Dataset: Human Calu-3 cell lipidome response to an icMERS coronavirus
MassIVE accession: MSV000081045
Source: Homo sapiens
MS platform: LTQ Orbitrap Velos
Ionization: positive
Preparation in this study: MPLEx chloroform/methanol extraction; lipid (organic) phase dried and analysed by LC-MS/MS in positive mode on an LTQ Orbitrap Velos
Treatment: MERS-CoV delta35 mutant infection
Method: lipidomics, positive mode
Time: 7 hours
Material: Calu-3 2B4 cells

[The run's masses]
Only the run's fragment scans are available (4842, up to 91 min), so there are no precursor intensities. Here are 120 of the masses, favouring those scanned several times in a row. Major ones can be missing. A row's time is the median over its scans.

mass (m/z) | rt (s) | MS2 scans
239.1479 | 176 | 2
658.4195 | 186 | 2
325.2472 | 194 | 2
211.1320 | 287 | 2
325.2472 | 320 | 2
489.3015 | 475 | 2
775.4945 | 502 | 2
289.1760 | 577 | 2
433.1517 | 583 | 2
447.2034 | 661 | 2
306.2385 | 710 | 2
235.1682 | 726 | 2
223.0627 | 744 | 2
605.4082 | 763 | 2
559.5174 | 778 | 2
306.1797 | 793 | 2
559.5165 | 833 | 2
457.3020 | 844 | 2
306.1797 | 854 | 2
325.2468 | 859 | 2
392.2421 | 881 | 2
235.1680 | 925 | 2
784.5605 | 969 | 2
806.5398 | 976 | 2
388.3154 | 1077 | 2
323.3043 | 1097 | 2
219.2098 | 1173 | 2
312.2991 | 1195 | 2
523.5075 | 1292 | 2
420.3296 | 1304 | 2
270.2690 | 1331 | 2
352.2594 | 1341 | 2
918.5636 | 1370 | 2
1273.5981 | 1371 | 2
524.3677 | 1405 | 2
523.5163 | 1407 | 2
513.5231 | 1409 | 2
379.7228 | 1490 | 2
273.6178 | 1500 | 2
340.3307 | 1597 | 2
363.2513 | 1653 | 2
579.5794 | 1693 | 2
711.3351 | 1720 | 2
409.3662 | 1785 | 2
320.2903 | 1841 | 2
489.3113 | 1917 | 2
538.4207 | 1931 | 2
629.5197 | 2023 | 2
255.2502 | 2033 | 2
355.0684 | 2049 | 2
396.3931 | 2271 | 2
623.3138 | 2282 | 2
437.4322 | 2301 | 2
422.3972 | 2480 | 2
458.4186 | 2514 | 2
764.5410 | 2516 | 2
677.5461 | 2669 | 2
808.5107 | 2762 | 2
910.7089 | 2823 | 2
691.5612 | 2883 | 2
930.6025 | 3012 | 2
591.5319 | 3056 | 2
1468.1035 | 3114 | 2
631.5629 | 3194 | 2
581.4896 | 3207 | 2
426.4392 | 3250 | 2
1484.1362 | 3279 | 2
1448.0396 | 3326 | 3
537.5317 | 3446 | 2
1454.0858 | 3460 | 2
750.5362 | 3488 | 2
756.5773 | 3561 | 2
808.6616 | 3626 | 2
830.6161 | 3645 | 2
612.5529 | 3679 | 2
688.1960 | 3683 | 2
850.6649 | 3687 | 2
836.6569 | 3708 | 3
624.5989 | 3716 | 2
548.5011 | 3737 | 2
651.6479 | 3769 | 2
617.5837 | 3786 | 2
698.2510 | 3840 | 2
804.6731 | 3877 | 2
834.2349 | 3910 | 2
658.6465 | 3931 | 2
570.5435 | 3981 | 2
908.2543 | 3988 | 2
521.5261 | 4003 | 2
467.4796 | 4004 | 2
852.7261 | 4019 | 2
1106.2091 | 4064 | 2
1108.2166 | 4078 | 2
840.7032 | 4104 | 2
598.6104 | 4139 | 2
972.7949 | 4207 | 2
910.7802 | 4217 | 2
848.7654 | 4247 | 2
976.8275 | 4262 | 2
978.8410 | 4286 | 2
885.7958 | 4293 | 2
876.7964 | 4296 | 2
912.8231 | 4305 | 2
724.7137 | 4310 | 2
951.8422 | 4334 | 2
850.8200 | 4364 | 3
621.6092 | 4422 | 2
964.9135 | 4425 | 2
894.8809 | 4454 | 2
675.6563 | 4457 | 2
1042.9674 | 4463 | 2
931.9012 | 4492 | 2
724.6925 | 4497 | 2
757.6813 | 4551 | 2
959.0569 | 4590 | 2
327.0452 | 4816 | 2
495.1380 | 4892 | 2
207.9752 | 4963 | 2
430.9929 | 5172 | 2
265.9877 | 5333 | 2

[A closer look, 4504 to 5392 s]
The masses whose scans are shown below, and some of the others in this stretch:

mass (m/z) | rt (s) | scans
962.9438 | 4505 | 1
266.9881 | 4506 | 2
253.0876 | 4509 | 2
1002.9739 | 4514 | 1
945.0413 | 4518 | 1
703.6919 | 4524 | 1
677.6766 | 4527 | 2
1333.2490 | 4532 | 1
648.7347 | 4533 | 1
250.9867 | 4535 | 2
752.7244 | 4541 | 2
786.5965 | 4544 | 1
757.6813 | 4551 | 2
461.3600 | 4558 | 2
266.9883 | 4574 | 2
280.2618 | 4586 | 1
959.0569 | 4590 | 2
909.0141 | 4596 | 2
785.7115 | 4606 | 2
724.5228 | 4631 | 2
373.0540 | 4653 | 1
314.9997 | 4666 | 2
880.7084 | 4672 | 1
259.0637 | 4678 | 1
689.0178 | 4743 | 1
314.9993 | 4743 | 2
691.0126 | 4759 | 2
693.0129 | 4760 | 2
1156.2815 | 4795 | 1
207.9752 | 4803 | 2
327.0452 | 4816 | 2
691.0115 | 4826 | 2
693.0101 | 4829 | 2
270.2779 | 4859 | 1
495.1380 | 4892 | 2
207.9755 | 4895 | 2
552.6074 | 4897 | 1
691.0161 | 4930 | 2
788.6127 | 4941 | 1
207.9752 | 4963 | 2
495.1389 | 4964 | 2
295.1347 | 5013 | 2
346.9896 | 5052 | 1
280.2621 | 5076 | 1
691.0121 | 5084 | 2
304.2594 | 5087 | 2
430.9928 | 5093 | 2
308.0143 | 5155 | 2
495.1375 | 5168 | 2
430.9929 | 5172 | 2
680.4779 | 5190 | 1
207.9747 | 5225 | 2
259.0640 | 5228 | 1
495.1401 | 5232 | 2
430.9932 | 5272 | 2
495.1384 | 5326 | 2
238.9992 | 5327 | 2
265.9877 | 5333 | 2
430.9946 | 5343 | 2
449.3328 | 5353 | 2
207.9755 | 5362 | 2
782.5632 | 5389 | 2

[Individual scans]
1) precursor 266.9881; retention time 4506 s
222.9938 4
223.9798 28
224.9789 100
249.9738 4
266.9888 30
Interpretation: Likely inorganic or metal-containing ion. (p = 0.80)

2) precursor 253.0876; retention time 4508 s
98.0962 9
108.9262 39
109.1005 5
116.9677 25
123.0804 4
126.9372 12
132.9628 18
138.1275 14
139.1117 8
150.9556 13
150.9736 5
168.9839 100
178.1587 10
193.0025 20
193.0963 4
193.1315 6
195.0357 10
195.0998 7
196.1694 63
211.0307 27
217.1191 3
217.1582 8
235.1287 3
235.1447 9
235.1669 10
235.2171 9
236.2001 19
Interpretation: Small ions: 139.1117 C9H15O+.

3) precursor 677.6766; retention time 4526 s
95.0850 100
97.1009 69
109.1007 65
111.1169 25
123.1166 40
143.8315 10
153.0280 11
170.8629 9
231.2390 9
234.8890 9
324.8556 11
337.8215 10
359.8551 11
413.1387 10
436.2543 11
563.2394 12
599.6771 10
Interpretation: Ion formula probably C45H89O3+. (p = 0.55).
Structure candidates for C45H88O3 [M+H]+, most likely first:
  31-hydroxyhentriacontyl (Z)-tetradec-9-enoate, CCCCC=CCCCCCCCC(=O)OCCCCCCCCCCCCCCCCCCCCCCCCCCCCCCCO: 0.10
  21-hydroxyhenicosyl tetracos-15-enoate, CCCCCCCCC=CCCCCCCCCCCCCCC(=O)OCCCCCCCCCCCCCCCCCCCCCO: 0.06
  23-hydroxytricosyl docos-13-enoate, CCCCCCCCC=CCCCCCCCCCCCC(=O)OCCCCCCCCCCCCCCCCCCCCCCCO: 0.04
  [(Z,12R)-12-hydroxyoctadec-9-enyl] heptacosanoate, CCCCCCCCCCCCCCCCCCCCCCCCCCC(=O)OCCCCCCCCC=CCC(O)CCCCCC: 0.03
  none of these: 0.77
Peak assignments:
  m/z 95.0850 C7H11+
  m/z 97.1009 C7H13+
  m/z 109.1007 C8H13+
  m/z 111.1169 C8H15+
  m/z 123.1166 C9H15+

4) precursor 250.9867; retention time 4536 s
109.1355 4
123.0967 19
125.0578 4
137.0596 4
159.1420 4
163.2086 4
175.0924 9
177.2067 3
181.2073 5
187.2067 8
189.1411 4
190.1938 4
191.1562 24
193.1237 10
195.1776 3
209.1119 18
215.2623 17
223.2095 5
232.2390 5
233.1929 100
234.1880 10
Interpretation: Likely inorganic or metal-containing ion. This scan alone may not settle the call. (p = 0.78)

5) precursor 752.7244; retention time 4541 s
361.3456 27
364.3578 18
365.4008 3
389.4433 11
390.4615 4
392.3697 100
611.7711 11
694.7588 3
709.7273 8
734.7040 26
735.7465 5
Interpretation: Ion formula probably C51H94NO2+. Some main peaks are unassigned, so the spectrum may be mixed.

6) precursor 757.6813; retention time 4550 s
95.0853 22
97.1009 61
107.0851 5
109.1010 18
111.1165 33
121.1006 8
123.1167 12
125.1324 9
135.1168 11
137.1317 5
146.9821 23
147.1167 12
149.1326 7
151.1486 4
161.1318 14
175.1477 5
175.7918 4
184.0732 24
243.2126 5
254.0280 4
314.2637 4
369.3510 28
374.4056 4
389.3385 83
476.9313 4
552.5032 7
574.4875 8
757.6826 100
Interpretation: Likely the lipid CE 24:1 (C51H90O2, [M+Na]+). (p = 0.71).
Peak assignments:
  m/z 95.0853 C7H11+
  m/z 97.1009 C7H13+
  m/z 107.0851 C8H11+
  m/z 109.1010 C8H13+
  m/z 111.1165 C8H15+
  m/z 121.1006 C9H13+
  m/z 123.1167 C9H15+
  m/z 125.1324 C9H17+
  m/z 135.1168 C10H15+
  m/z 137.1317 C10H17+
  m/z 147.1167 C11H15+
  m/z 149.1326 C11H17+
  m/z 151.1486 C11H19+
  m/z 161.1318 C12H17+
  m/z 175.1477 C13H19+
  m/z 369.3510 C27H45+
  m/z 389.3385 C24H46NaO2+
  m/z 757.6826 precursor

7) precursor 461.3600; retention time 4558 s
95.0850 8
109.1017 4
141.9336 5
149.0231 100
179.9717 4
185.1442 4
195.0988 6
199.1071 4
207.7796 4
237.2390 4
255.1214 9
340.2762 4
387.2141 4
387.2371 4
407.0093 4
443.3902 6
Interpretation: Ion formula probably C29H49O4+. (p = 0.74).
Structure candidates for C29H48O4 [M+H]+, most likely first:
  1-O-decyl 2-O-undecyl benzene-1,2-dicarboxylate, CCCCCCCCCCCOC(=O)c1ccccc1C(=O)OCCCCCCCCCC: 0.13
  1-O-decyl 2-O-(9-methyldecyl) benzene-1,2-dicarboxylate, CCCCCCCCCCOC(=O)c1ccccc1C(=O)OCCCCCCCCC(C)C: 0.06
  1-O-hexadecyl 2-O-(3-methylbutyl) benzene-1,2-dicarboxylate, CCCCCCCCCCCCCCCCOC(=O)c1ccccc1C(=O)OCCC(C)C: 0.04
  CCCCCCCCCCCCCCOC(=O)c1ccccc1C(=O)OC(C)CCC(C)C: 0.04
  2-O-(8-methylnonyl) 1-O-undecyl benzene-1,2-dicarboxylate, CCCCCCCCCCCOC(=O)c1ccccc1C(=O)OCCCCCCCC(C)C: 0.03
  none of these: 0.70
Peak assignments:
  m/z 95.0850 C7H11+
  m/z 109.1017 C8H13+
  m/z 149.0231 C8H5O3+

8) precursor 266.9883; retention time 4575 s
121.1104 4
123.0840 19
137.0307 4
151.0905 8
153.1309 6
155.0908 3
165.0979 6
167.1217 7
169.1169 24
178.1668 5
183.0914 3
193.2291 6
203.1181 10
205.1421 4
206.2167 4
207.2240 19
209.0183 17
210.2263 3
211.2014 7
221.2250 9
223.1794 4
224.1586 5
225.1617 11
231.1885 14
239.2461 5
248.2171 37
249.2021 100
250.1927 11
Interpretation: Likely inorganic or metal-containing ion. This scan alone may not settle the call. (p = 0.78)

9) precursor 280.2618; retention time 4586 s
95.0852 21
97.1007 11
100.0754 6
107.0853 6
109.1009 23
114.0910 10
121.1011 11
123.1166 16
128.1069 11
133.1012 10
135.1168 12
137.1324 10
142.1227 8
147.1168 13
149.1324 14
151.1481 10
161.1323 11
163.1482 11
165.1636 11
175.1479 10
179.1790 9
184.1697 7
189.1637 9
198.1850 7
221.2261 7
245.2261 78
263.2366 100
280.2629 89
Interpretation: Likely the lipid FA 18:2 amide (C18H33NO, [M+H]+). (p = 0.84).
Peak assignments:
  m/z 95.0852 C7H11+
  m/z 97.1007 C7H13+
  m/z 100.0754 C5H10NO+
  m/z 107.0853 C8H11+
  m/z 109.1009 C8H13+
  m/z 114.0910 C6H12NO+
  m/z 121.1011 C9H13+
  m/z 123.1166 C9H15+
  m/z 128.1069 C7H14NO+
  m/z 133.1012 C10H13+
  m/z 135.1168 C10H15+
  m/z 137.1324 C10H17+
  m/z 142.1227 C8H16NO+
  m/z 147.1168 C11H15+
  m/z 149.1324 C11H17+
  m/z 151.1481 C11H19+
  m/z 163.1482 C12H19+
  m/z 165.1636 C12H21+
  m/z 179.1790 C13H23+
  m/z 184.1697 C11H22NO+ (loss of C7H12)
  m/z 198.1850 C12H24NO+ (loss of C6H10)
  m/z 221.2261 C16H29+ (loss of C2H5NO)
  m/z 245.2261 C18H29+ (loss of H2O + NH3)
  m/z 263.2366 C18H31O+ (loss of NH3)
  m/z 280.2629 precursor

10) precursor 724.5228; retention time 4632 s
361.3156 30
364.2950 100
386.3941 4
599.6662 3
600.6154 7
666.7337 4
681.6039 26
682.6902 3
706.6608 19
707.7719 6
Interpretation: The ion is C41H75NO7P+. This scan alone may not settle the call.

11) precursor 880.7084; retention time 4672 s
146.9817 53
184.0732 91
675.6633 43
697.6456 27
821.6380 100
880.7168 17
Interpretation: Ion formula probably C50H100NNaO7P+. (p = 0.75). Likely class: Glycerophospholipids.
Peak assignments:
  m/z 146.9817 C2H5NaO4P+
  m/z 821.6380 C47H91NaO7P+ (loss of C3H9N)
  m/z 880.7168 precursor

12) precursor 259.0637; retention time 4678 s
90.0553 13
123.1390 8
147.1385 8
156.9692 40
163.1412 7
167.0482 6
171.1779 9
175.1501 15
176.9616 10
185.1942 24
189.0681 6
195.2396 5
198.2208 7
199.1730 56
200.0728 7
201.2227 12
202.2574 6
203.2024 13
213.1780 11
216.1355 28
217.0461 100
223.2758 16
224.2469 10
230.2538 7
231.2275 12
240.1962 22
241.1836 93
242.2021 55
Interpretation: Unassigned.

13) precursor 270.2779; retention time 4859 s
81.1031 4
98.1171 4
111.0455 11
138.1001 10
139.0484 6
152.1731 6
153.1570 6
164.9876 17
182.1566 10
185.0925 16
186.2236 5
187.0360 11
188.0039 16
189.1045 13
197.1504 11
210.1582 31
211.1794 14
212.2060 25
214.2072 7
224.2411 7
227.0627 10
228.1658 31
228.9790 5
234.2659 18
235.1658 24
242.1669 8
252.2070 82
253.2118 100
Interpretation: Ion formula probably C17H36NO+. Some main peaks are unassigned, so the spectrum may be mixed.

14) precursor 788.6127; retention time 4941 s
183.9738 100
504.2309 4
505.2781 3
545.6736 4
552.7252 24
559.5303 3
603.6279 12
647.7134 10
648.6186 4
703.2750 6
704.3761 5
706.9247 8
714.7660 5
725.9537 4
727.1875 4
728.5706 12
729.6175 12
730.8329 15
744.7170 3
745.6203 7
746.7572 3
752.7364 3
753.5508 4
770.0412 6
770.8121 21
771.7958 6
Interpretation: Ion formula probably C44H87NO8P+.

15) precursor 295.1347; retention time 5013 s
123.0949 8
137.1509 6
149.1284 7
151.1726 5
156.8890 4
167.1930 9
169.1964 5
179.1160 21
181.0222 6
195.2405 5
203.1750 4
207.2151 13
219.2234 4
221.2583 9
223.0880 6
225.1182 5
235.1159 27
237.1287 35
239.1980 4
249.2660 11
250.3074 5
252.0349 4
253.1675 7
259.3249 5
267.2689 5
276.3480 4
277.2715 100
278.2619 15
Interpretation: Neutral losses: C2H4O2 to 235.1159.

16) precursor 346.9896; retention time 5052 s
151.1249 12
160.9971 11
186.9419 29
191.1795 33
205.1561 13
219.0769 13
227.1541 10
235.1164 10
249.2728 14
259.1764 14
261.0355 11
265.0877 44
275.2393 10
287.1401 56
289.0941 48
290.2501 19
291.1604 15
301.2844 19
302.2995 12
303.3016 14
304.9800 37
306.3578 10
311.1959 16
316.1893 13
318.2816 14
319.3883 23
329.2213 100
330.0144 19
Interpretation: Neutral losses: C2H2O to 304.9800.

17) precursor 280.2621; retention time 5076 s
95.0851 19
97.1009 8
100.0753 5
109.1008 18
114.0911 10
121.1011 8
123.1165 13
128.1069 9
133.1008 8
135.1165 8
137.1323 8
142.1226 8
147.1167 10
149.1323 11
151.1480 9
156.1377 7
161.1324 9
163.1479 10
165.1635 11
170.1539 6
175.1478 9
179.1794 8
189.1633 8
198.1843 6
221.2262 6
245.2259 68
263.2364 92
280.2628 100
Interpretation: Likely the lipid FA 18:2 amide (C18H33NO, [M+H]+). (p = 0.79).
Peak assignments:
  m/z 95.0851 C7H11+
  m/z 97.1009 C7H13+
  m/z 100.0753 C5H10NO+
  m/z 109.1008 C8H13+
  m/z 114.0911 C6H12NO+
  m/z 121.1011 C9H13+
  m/z 123.1165 C9H15+
  m/z 128.1069 C7H14NO+
  m/z 133.1008 C10H13+
  m/z 135.1165 C10H15+
  m/z 137.1323 C10H17+
  m/z 142.1226 C8H16NO+
  m/z 147.1167 C11H15+
  m/z 149.1323 C11H17+
  m/z 151.1480 C11H19+
  m/z 156.1377 C9H18NO+
  m/z 163.1479 C12H19+
  m/z 165.1635 C12H21+
  m/z 170.1539 C10H20NO+
  m/z 179.1794 C13H23+
  m/z 198.1843 C12H24NO+ (loss of C6H10)
  m/z 221.2262 C16H29+ (loss of C2H5NO)
  m/z 245.2259 C18H29+ (loss of H2O + NH3)
  m/z 263.2364 C18H31O+ (loss of NH3)
  m/z 280.2628 precursor

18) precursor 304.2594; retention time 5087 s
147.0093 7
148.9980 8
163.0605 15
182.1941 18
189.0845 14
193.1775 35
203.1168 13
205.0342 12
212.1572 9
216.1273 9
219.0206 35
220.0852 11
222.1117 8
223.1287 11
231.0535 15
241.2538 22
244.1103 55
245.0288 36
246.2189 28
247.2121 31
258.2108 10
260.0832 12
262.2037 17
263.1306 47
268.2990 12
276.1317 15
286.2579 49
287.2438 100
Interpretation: The ion is C18H35NNaO+. This ion alone may not settle the call. Some main peaks are unassigned, so the spectrum may be mixed.

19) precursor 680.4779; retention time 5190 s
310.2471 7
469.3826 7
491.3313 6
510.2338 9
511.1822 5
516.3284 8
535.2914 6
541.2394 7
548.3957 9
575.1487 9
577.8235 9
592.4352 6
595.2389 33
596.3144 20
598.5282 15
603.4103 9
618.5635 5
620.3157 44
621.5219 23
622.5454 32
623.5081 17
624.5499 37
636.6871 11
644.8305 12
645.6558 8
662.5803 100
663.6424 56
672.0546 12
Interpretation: Ion formula probably C42H67NO4P+. This ion alone may not settle the call. Some main peaks are unassigned, so the spectrum may be mixed.

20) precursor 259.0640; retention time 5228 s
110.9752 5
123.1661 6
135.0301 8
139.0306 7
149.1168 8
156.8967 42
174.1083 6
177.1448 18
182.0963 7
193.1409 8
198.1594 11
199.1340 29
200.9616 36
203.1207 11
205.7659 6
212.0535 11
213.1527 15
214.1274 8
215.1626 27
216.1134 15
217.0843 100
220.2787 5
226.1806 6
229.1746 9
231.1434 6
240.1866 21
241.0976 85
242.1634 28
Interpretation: Small ions: 135.0301 C5H3N4O+.

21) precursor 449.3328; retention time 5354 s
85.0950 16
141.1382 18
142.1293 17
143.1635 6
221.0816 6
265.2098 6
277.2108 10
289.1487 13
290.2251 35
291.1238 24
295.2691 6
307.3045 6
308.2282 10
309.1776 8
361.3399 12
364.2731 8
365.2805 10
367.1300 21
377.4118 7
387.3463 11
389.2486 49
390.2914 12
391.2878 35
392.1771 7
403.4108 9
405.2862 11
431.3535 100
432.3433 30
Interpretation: Ion formula probably C26H45N2O4+. This scan alone may not settle the call.

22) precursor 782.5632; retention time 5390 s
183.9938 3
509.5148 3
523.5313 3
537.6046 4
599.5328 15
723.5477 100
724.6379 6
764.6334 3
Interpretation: The ion is C42H82NNaO8P+. This scan alone may not settle the call.

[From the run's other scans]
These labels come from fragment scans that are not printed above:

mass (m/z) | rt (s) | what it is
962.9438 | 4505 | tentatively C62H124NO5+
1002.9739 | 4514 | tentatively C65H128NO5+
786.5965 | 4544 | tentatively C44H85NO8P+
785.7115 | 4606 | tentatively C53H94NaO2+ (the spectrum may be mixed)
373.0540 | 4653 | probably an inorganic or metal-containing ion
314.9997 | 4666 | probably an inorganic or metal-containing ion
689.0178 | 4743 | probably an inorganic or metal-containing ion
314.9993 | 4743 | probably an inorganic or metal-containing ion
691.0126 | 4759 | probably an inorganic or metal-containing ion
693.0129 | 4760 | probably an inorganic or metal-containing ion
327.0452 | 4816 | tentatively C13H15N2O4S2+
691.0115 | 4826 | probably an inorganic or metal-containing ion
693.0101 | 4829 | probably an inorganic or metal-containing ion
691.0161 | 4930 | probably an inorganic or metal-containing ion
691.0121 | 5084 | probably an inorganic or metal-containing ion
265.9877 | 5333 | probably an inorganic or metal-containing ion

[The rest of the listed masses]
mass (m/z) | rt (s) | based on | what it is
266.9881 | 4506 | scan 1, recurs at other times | probably an inorganic or metal-containing ion (perhaps background, or a peak's tail)
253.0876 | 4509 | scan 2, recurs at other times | unlabelled (perhaps background, or a peak's tail)
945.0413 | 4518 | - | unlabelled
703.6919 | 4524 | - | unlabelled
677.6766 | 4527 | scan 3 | tentatively C45H89O3+
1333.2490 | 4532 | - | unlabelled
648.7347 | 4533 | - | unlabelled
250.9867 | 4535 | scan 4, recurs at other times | probably an inorganic or metal-containing ion (perhaps background, or a peak's tail)
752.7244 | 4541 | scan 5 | tentatively C51H94NO2+ (the spectrum may be mixed)
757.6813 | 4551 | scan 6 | likely CE 24:1, C51H90O2 [M+Na]+
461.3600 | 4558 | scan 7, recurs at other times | tentatively C29H49O4+ (perhaps background, or a peak's tail)
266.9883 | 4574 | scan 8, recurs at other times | probably an inorganic or metal-containing ion (perhaps background, or a peak's tail)
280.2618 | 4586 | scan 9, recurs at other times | likely FA 18:2 amide, C18H33NO [M+H]+ (perhaps background, or a peak's tail)
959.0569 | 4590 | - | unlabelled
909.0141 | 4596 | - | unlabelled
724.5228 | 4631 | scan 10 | probably C41H75NO7P+
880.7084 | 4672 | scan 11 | tentatively C50H100NNaO7P+
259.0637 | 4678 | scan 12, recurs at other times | unlabelled (perhaps background, or a peak's tail)
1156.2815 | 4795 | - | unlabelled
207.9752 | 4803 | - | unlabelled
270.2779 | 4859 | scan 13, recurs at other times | tentatively C17H36NO+ (the spectrum may be mixed) (perhaps background, or a peak's tail)
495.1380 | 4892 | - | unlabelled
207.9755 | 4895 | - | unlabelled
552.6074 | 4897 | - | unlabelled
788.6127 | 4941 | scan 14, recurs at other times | tentatively C44H87NO8P+ (perhaps background, or a peak's tail)
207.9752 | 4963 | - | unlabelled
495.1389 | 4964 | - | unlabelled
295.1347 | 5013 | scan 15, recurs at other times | unlabelled (perhaps background, or a peak's tail)
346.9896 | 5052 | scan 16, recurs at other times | unlabelled (perhaps background, or a peak's tail)
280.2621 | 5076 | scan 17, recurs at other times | likely FA 18:2 amide, C18H33NO [M+H]+ (perhaps background, or a peak's tail)
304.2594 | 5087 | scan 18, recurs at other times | probably C18H35NNaO+ (the spectrum may be mixed) (perhaps background, or a peak's tail)
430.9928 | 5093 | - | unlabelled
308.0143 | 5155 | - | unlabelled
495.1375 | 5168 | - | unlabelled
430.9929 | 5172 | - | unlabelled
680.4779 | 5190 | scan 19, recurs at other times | tentatively C42H67NO4P+ (the spectrum may be mixed) (perhaps background, or a peak's tail)
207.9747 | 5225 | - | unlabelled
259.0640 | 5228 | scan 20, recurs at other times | unlabelled (perhaps background, or a peak's tail)
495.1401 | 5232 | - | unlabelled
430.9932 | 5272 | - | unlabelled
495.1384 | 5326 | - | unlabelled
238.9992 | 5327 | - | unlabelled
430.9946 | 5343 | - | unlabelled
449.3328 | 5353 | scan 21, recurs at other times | tentatively C26H45N2O4+ (perhaps background, or a peak's tail)
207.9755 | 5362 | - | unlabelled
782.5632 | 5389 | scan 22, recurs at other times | probably C42H82NNaO8P+ (perhaps background, or a peak's tail)